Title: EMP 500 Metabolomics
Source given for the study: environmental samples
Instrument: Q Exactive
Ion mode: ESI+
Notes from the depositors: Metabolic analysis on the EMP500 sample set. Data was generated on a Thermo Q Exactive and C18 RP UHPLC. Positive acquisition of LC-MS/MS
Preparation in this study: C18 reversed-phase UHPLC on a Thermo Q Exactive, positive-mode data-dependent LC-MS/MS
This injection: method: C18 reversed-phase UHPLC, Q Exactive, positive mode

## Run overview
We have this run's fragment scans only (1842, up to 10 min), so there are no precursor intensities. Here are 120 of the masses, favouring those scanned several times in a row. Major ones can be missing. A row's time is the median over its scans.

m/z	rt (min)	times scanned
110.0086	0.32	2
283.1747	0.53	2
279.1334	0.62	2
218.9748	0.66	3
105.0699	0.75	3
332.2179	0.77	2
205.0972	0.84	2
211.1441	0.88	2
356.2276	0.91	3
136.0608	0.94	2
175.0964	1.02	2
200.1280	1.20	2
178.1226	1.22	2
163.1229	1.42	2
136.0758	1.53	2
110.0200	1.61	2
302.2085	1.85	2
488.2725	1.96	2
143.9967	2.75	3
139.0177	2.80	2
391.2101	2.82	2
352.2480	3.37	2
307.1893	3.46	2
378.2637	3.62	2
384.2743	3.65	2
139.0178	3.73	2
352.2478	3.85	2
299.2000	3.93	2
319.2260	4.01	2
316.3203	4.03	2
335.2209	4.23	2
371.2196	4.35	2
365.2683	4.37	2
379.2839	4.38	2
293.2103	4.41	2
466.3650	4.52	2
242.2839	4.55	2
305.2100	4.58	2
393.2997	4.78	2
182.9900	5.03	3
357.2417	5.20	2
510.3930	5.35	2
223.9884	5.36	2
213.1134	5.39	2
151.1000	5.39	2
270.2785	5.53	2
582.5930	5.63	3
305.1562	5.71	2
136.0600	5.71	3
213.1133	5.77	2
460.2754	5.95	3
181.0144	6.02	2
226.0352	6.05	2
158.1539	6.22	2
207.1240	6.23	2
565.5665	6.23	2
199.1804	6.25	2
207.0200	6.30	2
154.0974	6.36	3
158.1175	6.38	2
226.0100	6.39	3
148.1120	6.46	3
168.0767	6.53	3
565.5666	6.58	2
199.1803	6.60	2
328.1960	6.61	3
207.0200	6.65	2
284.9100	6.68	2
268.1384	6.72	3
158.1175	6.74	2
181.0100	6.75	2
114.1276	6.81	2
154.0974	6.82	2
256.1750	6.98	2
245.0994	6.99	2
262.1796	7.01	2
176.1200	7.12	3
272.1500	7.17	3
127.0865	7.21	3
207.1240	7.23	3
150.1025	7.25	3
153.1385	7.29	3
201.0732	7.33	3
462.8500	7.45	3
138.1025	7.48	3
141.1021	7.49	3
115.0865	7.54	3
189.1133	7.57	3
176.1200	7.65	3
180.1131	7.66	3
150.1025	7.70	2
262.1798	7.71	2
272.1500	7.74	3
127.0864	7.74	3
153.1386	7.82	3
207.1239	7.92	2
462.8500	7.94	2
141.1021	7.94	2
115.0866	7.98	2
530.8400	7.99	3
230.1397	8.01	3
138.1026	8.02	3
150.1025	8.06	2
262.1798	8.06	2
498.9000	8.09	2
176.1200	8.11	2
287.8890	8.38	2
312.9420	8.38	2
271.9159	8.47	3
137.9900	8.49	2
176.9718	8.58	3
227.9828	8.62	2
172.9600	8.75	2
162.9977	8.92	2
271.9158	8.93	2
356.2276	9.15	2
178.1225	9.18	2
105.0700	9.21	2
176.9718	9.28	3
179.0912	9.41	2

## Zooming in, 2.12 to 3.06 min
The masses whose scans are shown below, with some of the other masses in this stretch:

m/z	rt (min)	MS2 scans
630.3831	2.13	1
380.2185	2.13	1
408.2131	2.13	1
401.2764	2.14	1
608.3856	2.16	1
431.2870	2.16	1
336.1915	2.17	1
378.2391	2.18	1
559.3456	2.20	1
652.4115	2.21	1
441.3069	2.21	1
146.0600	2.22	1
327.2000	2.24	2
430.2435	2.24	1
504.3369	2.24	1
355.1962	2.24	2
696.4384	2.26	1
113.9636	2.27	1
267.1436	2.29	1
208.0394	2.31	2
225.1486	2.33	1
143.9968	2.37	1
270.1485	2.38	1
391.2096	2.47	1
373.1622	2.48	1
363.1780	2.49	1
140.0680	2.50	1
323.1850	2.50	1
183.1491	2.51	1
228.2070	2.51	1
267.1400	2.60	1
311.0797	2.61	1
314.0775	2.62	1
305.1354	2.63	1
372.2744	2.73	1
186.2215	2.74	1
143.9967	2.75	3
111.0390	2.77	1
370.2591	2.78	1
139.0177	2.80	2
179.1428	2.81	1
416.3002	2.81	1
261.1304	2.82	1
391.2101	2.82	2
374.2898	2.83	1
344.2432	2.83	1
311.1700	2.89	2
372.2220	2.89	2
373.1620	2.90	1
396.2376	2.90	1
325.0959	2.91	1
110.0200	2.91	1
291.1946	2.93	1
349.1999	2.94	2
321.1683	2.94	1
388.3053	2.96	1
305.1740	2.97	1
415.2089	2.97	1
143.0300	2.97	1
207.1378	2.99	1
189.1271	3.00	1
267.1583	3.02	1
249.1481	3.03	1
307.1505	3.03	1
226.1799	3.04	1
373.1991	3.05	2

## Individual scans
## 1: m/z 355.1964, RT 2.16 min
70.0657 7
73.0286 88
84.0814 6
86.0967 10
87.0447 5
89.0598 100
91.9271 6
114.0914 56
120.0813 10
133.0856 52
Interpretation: Ion C15H31O9+, likely [M+H]+ of C15H30O9; structure open.
Annotated peaks: m/z 73.0286 C3H5O2+; m/z 87.0447 C4H7O2+; m/z 89.0598 C4H9O2+; m/z 133.0856 C6H13O3+
Candidates for C15H30O9 [M+H]+, with the chance of each: O=COCCOCCOCCOCCOCCOCCOCCO (in silico): 0.20; other: 0.80

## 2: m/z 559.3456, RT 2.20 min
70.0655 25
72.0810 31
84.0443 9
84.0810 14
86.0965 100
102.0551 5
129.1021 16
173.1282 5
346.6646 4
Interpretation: Ion C25H47N6O8+, likely [M+H]+ of C25H46N6O8; structure open. This scan alone may not settle the call.
Annotated peaks: m/z 70.0655 C4H8N+; m/z 72.0810 C4H10N+; m/z 84.0443 C4H6NO+; m/z 84.0810 C5H10N+; m/z 86.0965 C5H12N+; m/z 102.0551 C4H8NO2+; m/z 129.1021 C6H13N2O+; m/z 173.1282 C8H17N2O2+

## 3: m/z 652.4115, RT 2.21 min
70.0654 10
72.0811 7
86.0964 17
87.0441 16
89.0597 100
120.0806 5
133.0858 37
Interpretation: Likely HO-PEG14-OH, OCCOCCOCCOCCOCCOCCOCCOCCOCCOCCOCCOCCOCCOCCO (C28H58O15, [M+NH4]+). Likely class: Organooxygen compounds.
Annotated peaks: m/z 87.0441 C4H7O2+; m/z 89.0597 C4H9O2+ (*CCOCCO); m/z 133.0858 C6H13O3+ (*CCOCCOCCO)
Candidates for C28H58O15 [M+NH4]+, with the chance of each: HO-PEG14-OH, OCCOCCOCCOCCOCCOCCOCCOCCOCCOCCOCCOCCOCCOCCO: 0.83; other: 0.17

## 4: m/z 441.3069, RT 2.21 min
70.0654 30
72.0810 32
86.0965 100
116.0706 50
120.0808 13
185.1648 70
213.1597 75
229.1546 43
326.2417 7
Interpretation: Ion C22H41N4O5+, likely [M+H]+ of C22H40N4O5; structure open.
Annotated peaks: m/z 70.0654 C4H8N+; m/z 72.0810 C4H10N+; m/z 86.0965 C5H12N+; m/z 116.0706 C5H10NO2+; m/z 120.0808 C8H10N+; m/z 185.1648 C10H21N2O+; m/z 213.1597 C11H21N2O2+; m/z 229.1546 C11H21N2O3+

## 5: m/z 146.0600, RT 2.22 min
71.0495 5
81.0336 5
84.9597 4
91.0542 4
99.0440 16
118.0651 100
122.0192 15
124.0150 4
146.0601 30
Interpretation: Composition C9H8NO+; not identified further.
Annotated peaks: m/z 81.0336 C5H5O+ (loss of C4H3N); m/z 91.0542 C7H7+ (loss of C2HNO); m/z 118.0651 C8H8N+ (loss of CO); m/z 146.0601 C9H8NO+ (precursor)

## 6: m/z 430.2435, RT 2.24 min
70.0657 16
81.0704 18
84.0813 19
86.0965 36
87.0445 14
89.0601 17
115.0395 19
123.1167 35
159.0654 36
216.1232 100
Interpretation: Tentative composition C21H36NO8+.
Annotated peaks: m/z 70.0657 C4H8N+; m/z 81.0704 C6H9+; m/z 84.0813 C5H10N+; m/z 86.0965 C5H12N+; m/z 87.0445 C4H7O2+; m/z 89.0601 C4H9O2+; m/z 115.0395 C5H7O3+; m/z 123.1167 C9H15+; m/z 159.0654 C7H11O4+; m/z 216.1232 C10H18NO4+
Candidates for C21H35NO8 [M+H]+, with the chance of each: CC1(C)CC(OC(=O)CCCC(=O)O)CC(C)(C)N1CCOC(=O)CCCC(=O)O (in silico): 0.14; other: 0.86

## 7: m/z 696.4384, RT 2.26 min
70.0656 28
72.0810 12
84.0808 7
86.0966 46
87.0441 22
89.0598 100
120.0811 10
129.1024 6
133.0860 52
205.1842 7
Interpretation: Tentative composition C30H66NO16+.
Annotated peaks: m/z 87.0441 C4H7O2+; m/z 89.0598 C4H9O2+; m/z 133.0860 C6H13O3+

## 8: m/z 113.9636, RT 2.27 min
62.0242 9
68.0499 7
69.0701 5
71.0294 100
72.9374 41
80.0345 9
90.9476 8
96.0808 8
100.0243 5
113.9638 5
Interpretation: Likely iron adduct ion: FeC2H4NO+. This scan alone may not settle the call.

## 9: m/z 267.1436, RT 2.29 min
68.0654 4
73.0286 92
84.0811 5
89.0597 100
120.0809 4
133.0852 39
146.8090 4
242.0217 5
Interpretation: Ion C11H23O7+, likely [M+H]+ of C11H22O7; structure open. Likely class: Carboxylic acids and derivatives.
Annotated peaks: m/z 73.0286 C3H5O2+ (loss of C8H18O5); m/z 89.0597 C4H9O2+ (loss of C7H14O5); m/z 133.0852 C6H13O3+ (loss of C5H10O4)
Candidates for C11H22O7 [M+H]+, with the chance of each: O=COCCOCCOCCOCCOCCO (in silico): 0.22; other: 0.78

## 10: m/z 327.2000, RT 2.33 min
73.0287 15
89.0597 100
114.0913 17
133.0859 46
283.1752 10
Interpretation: Likely heptaethylene glycol, OCCOCCOCCOCCOCCOCCOCCO (C14H30O8, [M+H]+). Likely class: Organooxygen compounds.
Annotated peaks: m/z 73.0287 C3H5O2+; m/z 89.0597 C4H9O2+ (*CCOCCO); m/z 133.0859 C6H13O3+ (*CCOCCOCCO); m/z 283.1752 C12H27O7+ (loss of C2H4O)
Candidates for C14H30O8 [M+H]+, with the chance of each: heptaethylene glycol, OCCOCCOCCOCCOCCOCCOCCO: 0.73; other: 0.27

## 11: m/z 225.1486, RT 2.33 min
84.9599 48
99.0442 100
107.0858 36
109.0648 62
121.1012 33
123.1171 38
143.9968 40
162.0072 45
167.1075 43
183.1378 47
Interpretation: Ion C13H21O3+, likely [M+H]+ of C13H20O3; structure open.
Annotated peaks: m/z 99.0442 C5H7O2+ (loss of C8H14O); m/z 107.0858 C8H11+ (loss of C5H10O3); m/z 109.0648 C7H9O+ (loss of C6H12O2); m/z 121.1012 C9H13+ (loss of C4H8O3); m/z 123.1171 C9H15+ (loss of C4H6O3); m/z 167.1075 C10H15O2+ (loss of C3H6O); m/z 183.1378 C11H19O2+ (loss of C2H2O)

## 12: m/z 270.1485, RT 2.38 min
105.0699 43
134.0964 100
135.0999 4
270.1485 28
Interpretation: Ion C17H20NO2+, likely [M+H]+ of C17H19NO2; structure open.
Annotated peaks: m/z 105.0699 C8H9+ (loss of C9H11NO2); m/z 134.0964 C9H12N+ (loss of C8H8O2); m/z 270.1485 C17H20NO2+ (precursor)
Candidates for C17H19NO2 [M+H]+, with the chance of each: 4-[2-(3-phenylprop-2-enylamino)ethyl]benzene-1,2-diol, Oc1ccc(CCNCC=Cc2ccccc2)cc1O: 0.26; 3-phenyl-2-(2-phenylethylamino)propanoic acid, O=C(O)C(Cc1ccccc1)NCCc1ccccc1: 0.08; 2-phenyl-3-(2-phenylethylamino)propanoic acid, O=C(O)C(CNCCc1ccccc1)c1ccccc1: 0.07; other: 0.59

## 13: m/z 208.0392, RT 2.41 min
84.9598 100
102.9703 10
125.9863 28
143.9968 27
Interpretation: Likely calcium adduct ion: CaC7H10N3O2+.

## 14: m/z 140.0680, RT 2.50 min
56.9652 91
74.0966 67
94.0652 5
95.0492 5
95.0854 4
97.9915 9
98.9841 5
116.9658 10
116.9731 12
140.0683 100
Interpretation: Unassigned.

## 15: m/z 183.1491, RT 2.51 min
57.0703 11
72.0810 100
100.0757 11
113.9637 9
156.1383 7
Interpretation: Composition C10H19N2O+; not identified further.
Annotated peaks: m/z 57.0703 C4H9+ (loss of C6H10N2O); m/z 72.0810 C4H10N+ (loss of C6H9NO); m/z 100.0757 C5H10NO+ (loss of C5H9N); m/z 156.1383 C9H18NO+ (loss of HCN)

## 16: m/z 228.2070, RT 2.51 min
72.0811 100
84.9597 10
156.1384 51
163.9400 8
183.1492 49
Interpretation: Composition C12H26N3O+; not identified further.
Annotated peaks: m/z 72.0811 C4H10N+ (loss of C8H16N2O); m/z 156.1384 C9H18NO+ (loss of C3H8N2); m/z 183.1492 C10H19N2O+ (loss of C2H7N)

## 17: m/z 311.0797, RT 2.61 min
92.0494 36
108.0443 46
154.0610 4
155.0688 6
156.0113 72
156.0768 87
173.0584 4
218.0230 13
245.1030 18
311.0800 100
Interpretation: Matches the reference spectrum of Sulfadimethoxine. Formula C12H14N4O4S, ion [M+H]+, structure COc1cc(NS(=O)(=O)c2ccc(N)cc2)nc(OC)n1. Could also be Sulfadoxine (COc1ncnc(NS(=O)(=O)c2ccc(N)cc2)c1OC).
Annotated peaks: m/z 92.0494 C6H6N+; m/z 108.0443 C6H6NO+; m/z 154.0610 C6H8N3O2+ (loss of C6H7NO2S); m/z 156.0113 C6H6NO2S+ (loss of C6H9N3O2); m/z 156.0768 C6H10N3O2+ (loss of C6H5NO2S); m/z 218.0230 C6H8N3O4S+ (loss of C6H7N); m/z 245.1030 C12H13N4O2+ (loss of H2O2S); m/z 311.0800 C12H15N4O4S+ (precursor)

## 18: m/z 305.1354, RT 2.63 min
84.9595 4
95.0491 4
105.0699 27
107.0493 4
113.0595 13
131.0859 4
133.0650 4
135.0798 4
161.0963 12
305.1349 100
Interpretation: Tentative composition C15H22NaO5+.
Annotated peaks: m/z 95.0491 C6H7O+; m/z 105.0699 C8H9+; m/z 107.0493 C7H7O+ (loss of C8H15NaO4); m/z 113.0595 C6H9O2+ (loss of C9H13NaO3); m/z 131.0859 C10H11+ (loss of C5H11NaO5); m/z 133.0650 C9H9O+ (loss of C6H13NaO4); m/z 135.0798 C9H11O+ (loss of C6H11NaO4); m/z 161.0963 C11H13O+ (loss of C4H9NaO4); m/z 305.1349 C15H22NaO5+ (precursor)

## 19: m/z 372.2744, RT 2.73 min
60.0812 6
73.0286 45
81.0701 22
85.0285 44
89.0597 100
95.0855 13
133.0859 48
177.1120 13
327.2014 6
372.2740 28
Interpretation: acylcarnitine; CAR 13:1;O; C20H37NO5; [M+H]+. Only the carbons, unsaturation and extra oxygens of the chain are known.
Annotated peaks: m/z 60.0812 C3H10N+; m/z 73.0286 C3H5O2+; m/z 81.0701 C6H9+; m/z 85.0285 C4H5O2+; m/z 95.0855 C7H11+; m/z 372.2740 C20H38NO5+ (precursor)

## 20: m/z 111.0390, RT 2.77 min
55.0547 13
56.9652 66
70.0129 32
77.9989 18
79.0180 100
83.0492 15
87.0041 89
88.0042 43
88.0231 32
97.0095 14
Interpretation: Unassigned.

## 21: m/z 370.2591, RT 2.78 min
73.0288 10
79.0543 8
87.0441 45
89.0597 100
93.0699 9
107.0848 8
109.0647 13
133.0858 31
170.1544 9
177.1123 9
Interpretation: Composition C20H36NO5+; not identified further.
Annotated peaks: m/z 73.0288 C3H5O2+; m/z 79.0543 C6H7+; m/z 87.0441 C4H7O2+; m/z 93.0699 C7H9+; m/z 107.0848 C8H11+; m/z 109.0647 C7H9O+; m/z 170.1544 C10H20NO+

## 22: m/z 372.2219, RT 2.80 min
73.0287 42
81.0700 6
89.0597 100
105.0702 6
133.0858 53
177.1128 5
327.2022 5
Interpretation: Ion C15H34NO9+, likely [M+NH4]+ of C15H30O9; structure open.
Annotated peaks: m/z 73.0287 C3H5O2+; m/z 81.0700 C6H9+; m/z 89.0597 C4H9O2+; m/z 105.0702 C8H9+; m/z 133.0858 C6H13O3+; m/z 177.1128 C8H17O4+ (loss of C7H17NO5); m/z 327.2022 C14H31O8+ (loss of CH3NO)
Candidates for C15H30O9 [M+NH4]+, with the chance of each: O=COCCOCCOCCOCCOCCOCCOCCO (in silico): 0.22; O=C(O)CCOCCOCCOCCOCCOCCOCCO: 0.05; other: 0.73

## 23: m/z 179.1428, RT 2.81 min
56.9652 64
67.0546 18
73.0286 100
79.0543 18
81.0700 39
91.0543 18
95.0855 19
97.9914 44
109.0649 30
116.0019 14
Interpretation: Composition C12H19O+; not identified further. Some main peaks are unassigned, so the spectrum may be mixed.

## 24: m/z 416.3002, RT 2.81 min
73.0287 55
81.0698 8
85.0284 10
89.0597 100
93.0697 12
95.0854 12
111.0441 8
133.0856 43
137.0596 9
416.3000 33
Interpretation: Tentative composition C22H42NO6+. This scan alone may not settle the call.
Annotated peaks: m/z 73.0287 C3H5O2+; m/z 81.0698 C6H9+; m/z 85.0284 C4H5O2+; m/z 93.0697 C7H9+; m/z 95.0854 C7H11+; m/z 111.0441 C6H7O2+; m/z 137.0596 C8H9O2+; m/z 416.3000 C22H42NO6+ (precursor)

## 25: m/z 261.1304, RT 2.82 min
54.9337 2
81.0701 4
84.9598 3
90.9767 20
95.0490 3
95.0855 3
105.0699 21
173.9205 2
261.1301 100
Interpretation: Likely pentaethylene glycol, OCCOCCOCCOCCOCCO (C10H22O6, [M+Na]+). This ion alone may not settle the call.
Annotated peaks: m/z 81.0701 C6H9+; m/z 95.0490 C6H7O+; m/z 95.0855 C7H11+; m/z 105.0699 C8H9+; m/z 261.1301 C10H22NaO6+ (precursor)

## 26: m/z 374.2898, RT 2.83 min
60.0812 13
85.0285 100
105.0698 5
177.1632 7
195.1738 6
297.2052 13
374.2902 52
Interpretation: Lipid: CAR 13:0;O (C20H39NO5, [M+H]+). Only the carbons, unsaturation and extra oxygens of the chain are known.
Annotated peaks: m/z 60.0812 C3H10N+; m/z 85.0285 C4H5O2+; m/z 105.0698 C8H9+; m/z 177.1632 C13H21+; m/z 195.1738 C13H23O+ (loss of C7H17NO4); m/z 297.2052 C17H29O4+; m/z 374.2902 C20H40NO5+ (precursor)

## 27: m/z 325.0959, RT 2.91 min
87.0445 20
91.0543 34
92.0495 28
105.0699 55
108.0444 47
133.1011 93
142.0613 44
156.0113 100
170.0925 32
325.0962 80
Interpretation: Ion C13H17N4O4S+, likely [M+H]+ of C13H16N4O4S; structure open.
Annotated peaks: m/z 87.0445 C4H7O2+; m/z 91.0543 C7H7+; m/z 92.0495 C6H6N+; m/z 105.0699 C8H9+; m/z 108.0444 C6H6NO+; m/z 133.1011 C10H13+ (loss of C3H4N4O4S); m/z 142.0613 C5H8N3O2+ (loss of C8H9NO2S); m/z 156.0113 C6H6NO2S+ (loss of C7H11N3O2); m/z 170.0925 C7H12N3O2+ (loss of C6H5NO2S); m/z 325.0962 C13H17N4O4S+ (precursor)

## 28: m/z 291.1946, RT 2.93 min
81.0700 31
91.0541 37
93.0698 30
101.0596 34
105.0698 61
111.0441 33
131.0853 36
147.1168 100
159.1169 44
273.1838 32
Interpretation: Composition C18H27O3+; not identified further.
Annotated peaks: m/z 81.0700 C6H9+; m/z 91.0541 C7H7+; m/z 93.0698 C7H9+ (loss of C11H18O3); m/z 101.0596 C5H9O2+ (loss of C13H18O); m/z 105.0698 C8H9+ (loss of C10H18O3); m/z 111.0441 C6H7O2+ (loss of C12H20O); m/z 131.0853 C10H11+ (loss of C8H16O3); m/z 147.1168 C11H15+ (loss of C7H12O3); m/z 159.1169 C12H15+ (loss of C6H12O3); m/z 273.1838 C18H25O2+ (loss of H2O)

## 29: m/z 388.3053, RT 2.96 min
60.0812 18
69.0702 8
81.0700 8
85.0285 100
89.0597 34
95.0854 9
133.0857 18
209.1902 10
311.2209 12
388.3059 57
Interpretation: acylcarnitine; CAR 14:0;O; C21H41NO5; [M+H]+. The places of the oxygens and of any double bond are not determined.
Annotated peaks: m/z 60.0812 C3H10N+; m/z 69.0702 C5H9+; m/z 81.0700 C6H9+; m/z 85.0285 C4H5O2+; m/z 95.0854 C7H11+; m/z 209.1902 C14H25O+ (loss of C7H17NO4); m/z 311.2209 C18H31O4+; m/z 388.3059 C21H42NO5+ (precursor)

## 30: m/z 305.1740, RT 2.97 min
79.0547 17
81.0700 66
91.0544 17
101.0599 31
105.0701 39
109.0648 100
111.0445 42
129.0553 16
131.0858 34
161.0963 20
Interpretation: Composition C18H25O4+; not identified further.
Annotated peaks: m/z 79.0547 C6H7+; m/z 81.0700 C6H9+; m/z 91.0544 C7H7+; m/z 101.0599 C5H9O2+; m/z 105.0701 C8H9+; m/z 109.0648 C7H9O+ (loss of C11H16O3); m/z 111.0445 C6H7O2+ (loss of C12H18O2); m/z 129.0553 C6H9O3+ (loss of C12H16O); m/z 131.0858 C10H11+ (loss of C8H14O4); m/z 161.0963 C11H13O+ (loss of C7H12O3)

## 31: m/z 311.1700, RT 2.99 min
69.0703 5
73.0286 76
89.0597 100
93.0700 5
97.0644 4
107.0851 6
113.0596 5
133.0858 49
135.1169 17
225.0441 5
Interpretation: Ion C13H27O8+, likely [M+H]+ of C13H26O8; structure open. Likely class: Carboxylic acids and derivatives.
Annotated peaks: m/z 69.0703 C5H9+; m/z 73.0286 C3H5O2+; m/z 89.0597 C4H9O2+; m/z 93.0700 C7H9+; m/z 97.0644 C6H9O+; m/z 107.0851 C8H11+; m/z 113.0596 C6H9O2+; m/z 133.0858 C6H13O3+ (loss of C7H14O5); m/z 135.1169 C10H15+
Candidates for C13H26O8 [M+H]+, with the chance of each: O=COCCOCCOCCOCCOCCOCCO: 0.56; O=C(O)CCOCCOCCOCCOCCOCCO: 0.03; other: 0.41

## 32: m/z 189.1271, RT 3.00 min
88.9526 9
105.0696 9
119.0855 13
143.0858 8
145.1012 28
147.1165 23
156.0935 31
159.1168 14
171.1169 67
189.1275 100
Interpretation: Composition C13H17O+; not identified further.
Annotated peaks: m/z 105.0696 C8H9+ (loss of C5H8O); m/z 119.0855 C9H11+ (loss of C4H6O); m/z 143.0858 C11H11+ (loss of C2H6O); m/z 145.1012 C11H13+ (loss of C2H4O); m/z 147.1165 C11H15+ (loss of C2H2O); m/z 156.0935 C12H12+•; m/z 159.1168 C12H15+ (loss of CH2O); m/z 171.1169 C13H15+ (loss of H2O); m/z 189.1275 C13H17O+ (precursor)

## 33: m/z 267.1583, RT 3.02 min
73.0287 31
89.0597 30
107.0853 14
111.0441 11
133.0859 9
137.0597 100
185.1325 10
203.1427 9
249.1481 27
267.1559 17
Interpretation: Composition C15H23O4+; not identified further.
Annotated peaks: m/z 73.0287 C3H5O2+ (loss of C12H18O2); m/z 107.0853 C8H11+ (loss of C7H12O4); m/z 111.0441 C6H7O2+ (loss of C9H16O2); m/z 137.0597 C8H9O2+ (loss of C7H14O2); m/z 185.1325 C14H17+; m/z 203.1427 C14H19O+ (loss of CH2O2 + H2O); m/z 249.1481 C15H21O3+ (loss of H2O); m/z 267.1559 C15H23O4+ (precursor)

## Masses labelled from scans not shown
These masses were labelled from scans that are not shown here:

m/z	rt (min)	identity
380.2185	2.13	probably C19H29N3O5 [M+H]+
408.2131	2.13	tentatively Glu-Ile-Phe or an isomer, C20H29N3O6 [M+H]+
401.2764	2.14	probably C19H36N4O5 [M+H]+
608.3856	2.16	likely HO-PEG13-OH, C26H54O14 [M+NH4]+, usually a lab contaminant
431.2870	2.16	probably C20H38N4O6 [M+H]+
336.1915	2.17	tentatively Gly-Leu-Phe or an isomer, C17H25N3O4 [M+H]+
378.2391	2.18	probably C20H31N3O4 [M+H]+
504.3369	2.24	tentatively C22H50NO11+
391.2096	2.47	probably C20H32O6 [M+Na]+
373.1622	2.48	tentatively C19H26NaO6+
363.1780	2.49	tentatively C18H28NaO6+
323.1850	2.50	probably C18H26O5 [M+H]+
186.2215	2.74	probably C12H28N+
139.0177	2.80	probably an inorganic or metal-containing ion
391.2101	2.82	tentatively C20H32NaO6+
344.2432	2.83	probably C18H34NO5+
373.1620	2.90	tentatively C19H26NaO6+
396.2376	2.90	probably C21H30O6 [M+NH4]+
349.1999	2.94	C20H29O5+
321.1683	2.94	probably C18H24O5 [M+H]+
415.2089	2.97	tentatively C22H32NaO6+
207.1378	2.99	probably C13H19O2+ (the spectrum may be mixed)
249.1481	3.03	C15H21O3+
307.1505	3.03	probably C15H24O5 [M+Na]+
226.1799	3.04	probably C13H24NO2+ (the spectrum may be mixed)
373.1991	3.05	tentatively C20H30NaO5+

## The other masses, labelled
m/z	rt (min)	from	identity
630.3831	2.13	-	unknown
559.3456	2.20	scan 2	probably C25H46N6O8 [M+H]+
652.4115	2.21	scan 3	likely HO-PEG14-OH, C28H58O15 [M+NH4]+, usually a lab contaminant
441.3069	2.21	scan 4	probably C22H40N4O5 [M+H]+
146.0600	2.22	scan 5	C9H8NO+
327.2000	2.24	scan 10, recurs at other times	likely heptaethylene glycol, C14H30O8 [M+H]+, usually a lab contaminant (perhaps background, or a peak's tail)
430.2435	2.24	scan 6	tentatively C21H36NO8+
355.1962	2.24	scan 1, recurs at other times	probably C15H30O9 [M+H]+ (perhaps background, or a peak's tail)
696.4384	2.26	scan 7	tentatively C30H66NO16+
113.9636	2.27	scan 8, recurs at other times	probably an iron adduct ion (perhaps background, or a peak's tail)
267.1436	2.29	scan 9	probably C11H22O7 [M+H]+
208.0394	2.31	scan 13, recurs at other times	probably a calcium adduct ion (perhaps background, or a peak's tail)
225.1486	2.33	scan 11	probably C13H20O3 [M+H]+
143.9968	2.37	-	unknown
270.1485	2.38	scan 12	probably C17H19NO2 [M+H]+
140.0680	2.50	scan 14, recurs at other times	unknown (perhaps background, or a peak's tail)
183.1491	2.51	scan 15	C10H19N2O+
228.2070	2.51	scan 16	C12H26N3O+
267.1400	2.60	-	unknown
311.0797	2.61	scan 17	putatively Sulfadimethoxine or an isomer, C12H14N4O4S [M+H]+, often an added standard
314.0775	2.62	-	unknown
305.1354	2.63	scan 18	tentatively C15H22NaO5+
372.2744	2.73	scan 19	CAR 13:1;O, C20H37NO5 [M+H]+
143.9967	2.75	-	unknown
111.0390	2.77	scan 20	unknown
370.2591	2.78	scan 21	C20H36NO5+
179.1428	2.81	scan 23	probably C12H19O+ (the spectrum may be mixed)
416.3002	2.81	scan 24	tentatively C22H42NO6+
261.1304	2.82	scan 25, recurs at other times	likely pentaethylene glycol, C10H22O6 [M+Na]+, usually a lab contaminant (perhaps background, or a peak's tail)
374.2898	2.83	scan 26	CAR 13:0;O, C20H39NO5 [M+H]+
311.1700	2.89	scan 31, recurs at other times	probably C13H26O8 [M+H]+ (perhaps background, or a peak's tail)
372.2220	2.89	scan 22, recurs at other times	probably C15H30O9 [M+NH4]+ (perhaps background, or a peak's tail)
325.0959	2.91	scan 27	probably C13H16N4O4S [M+H]+
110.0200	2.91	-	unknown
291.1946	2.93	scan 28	C18H27O3+
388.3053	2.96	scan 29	CAR 14:0;O, C21H41NO5 [M+H]+
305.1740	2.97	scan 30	C18H25O4+
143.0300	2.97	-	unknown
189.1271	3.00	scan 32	C13H17O+
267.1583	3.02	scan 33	C15H23O4+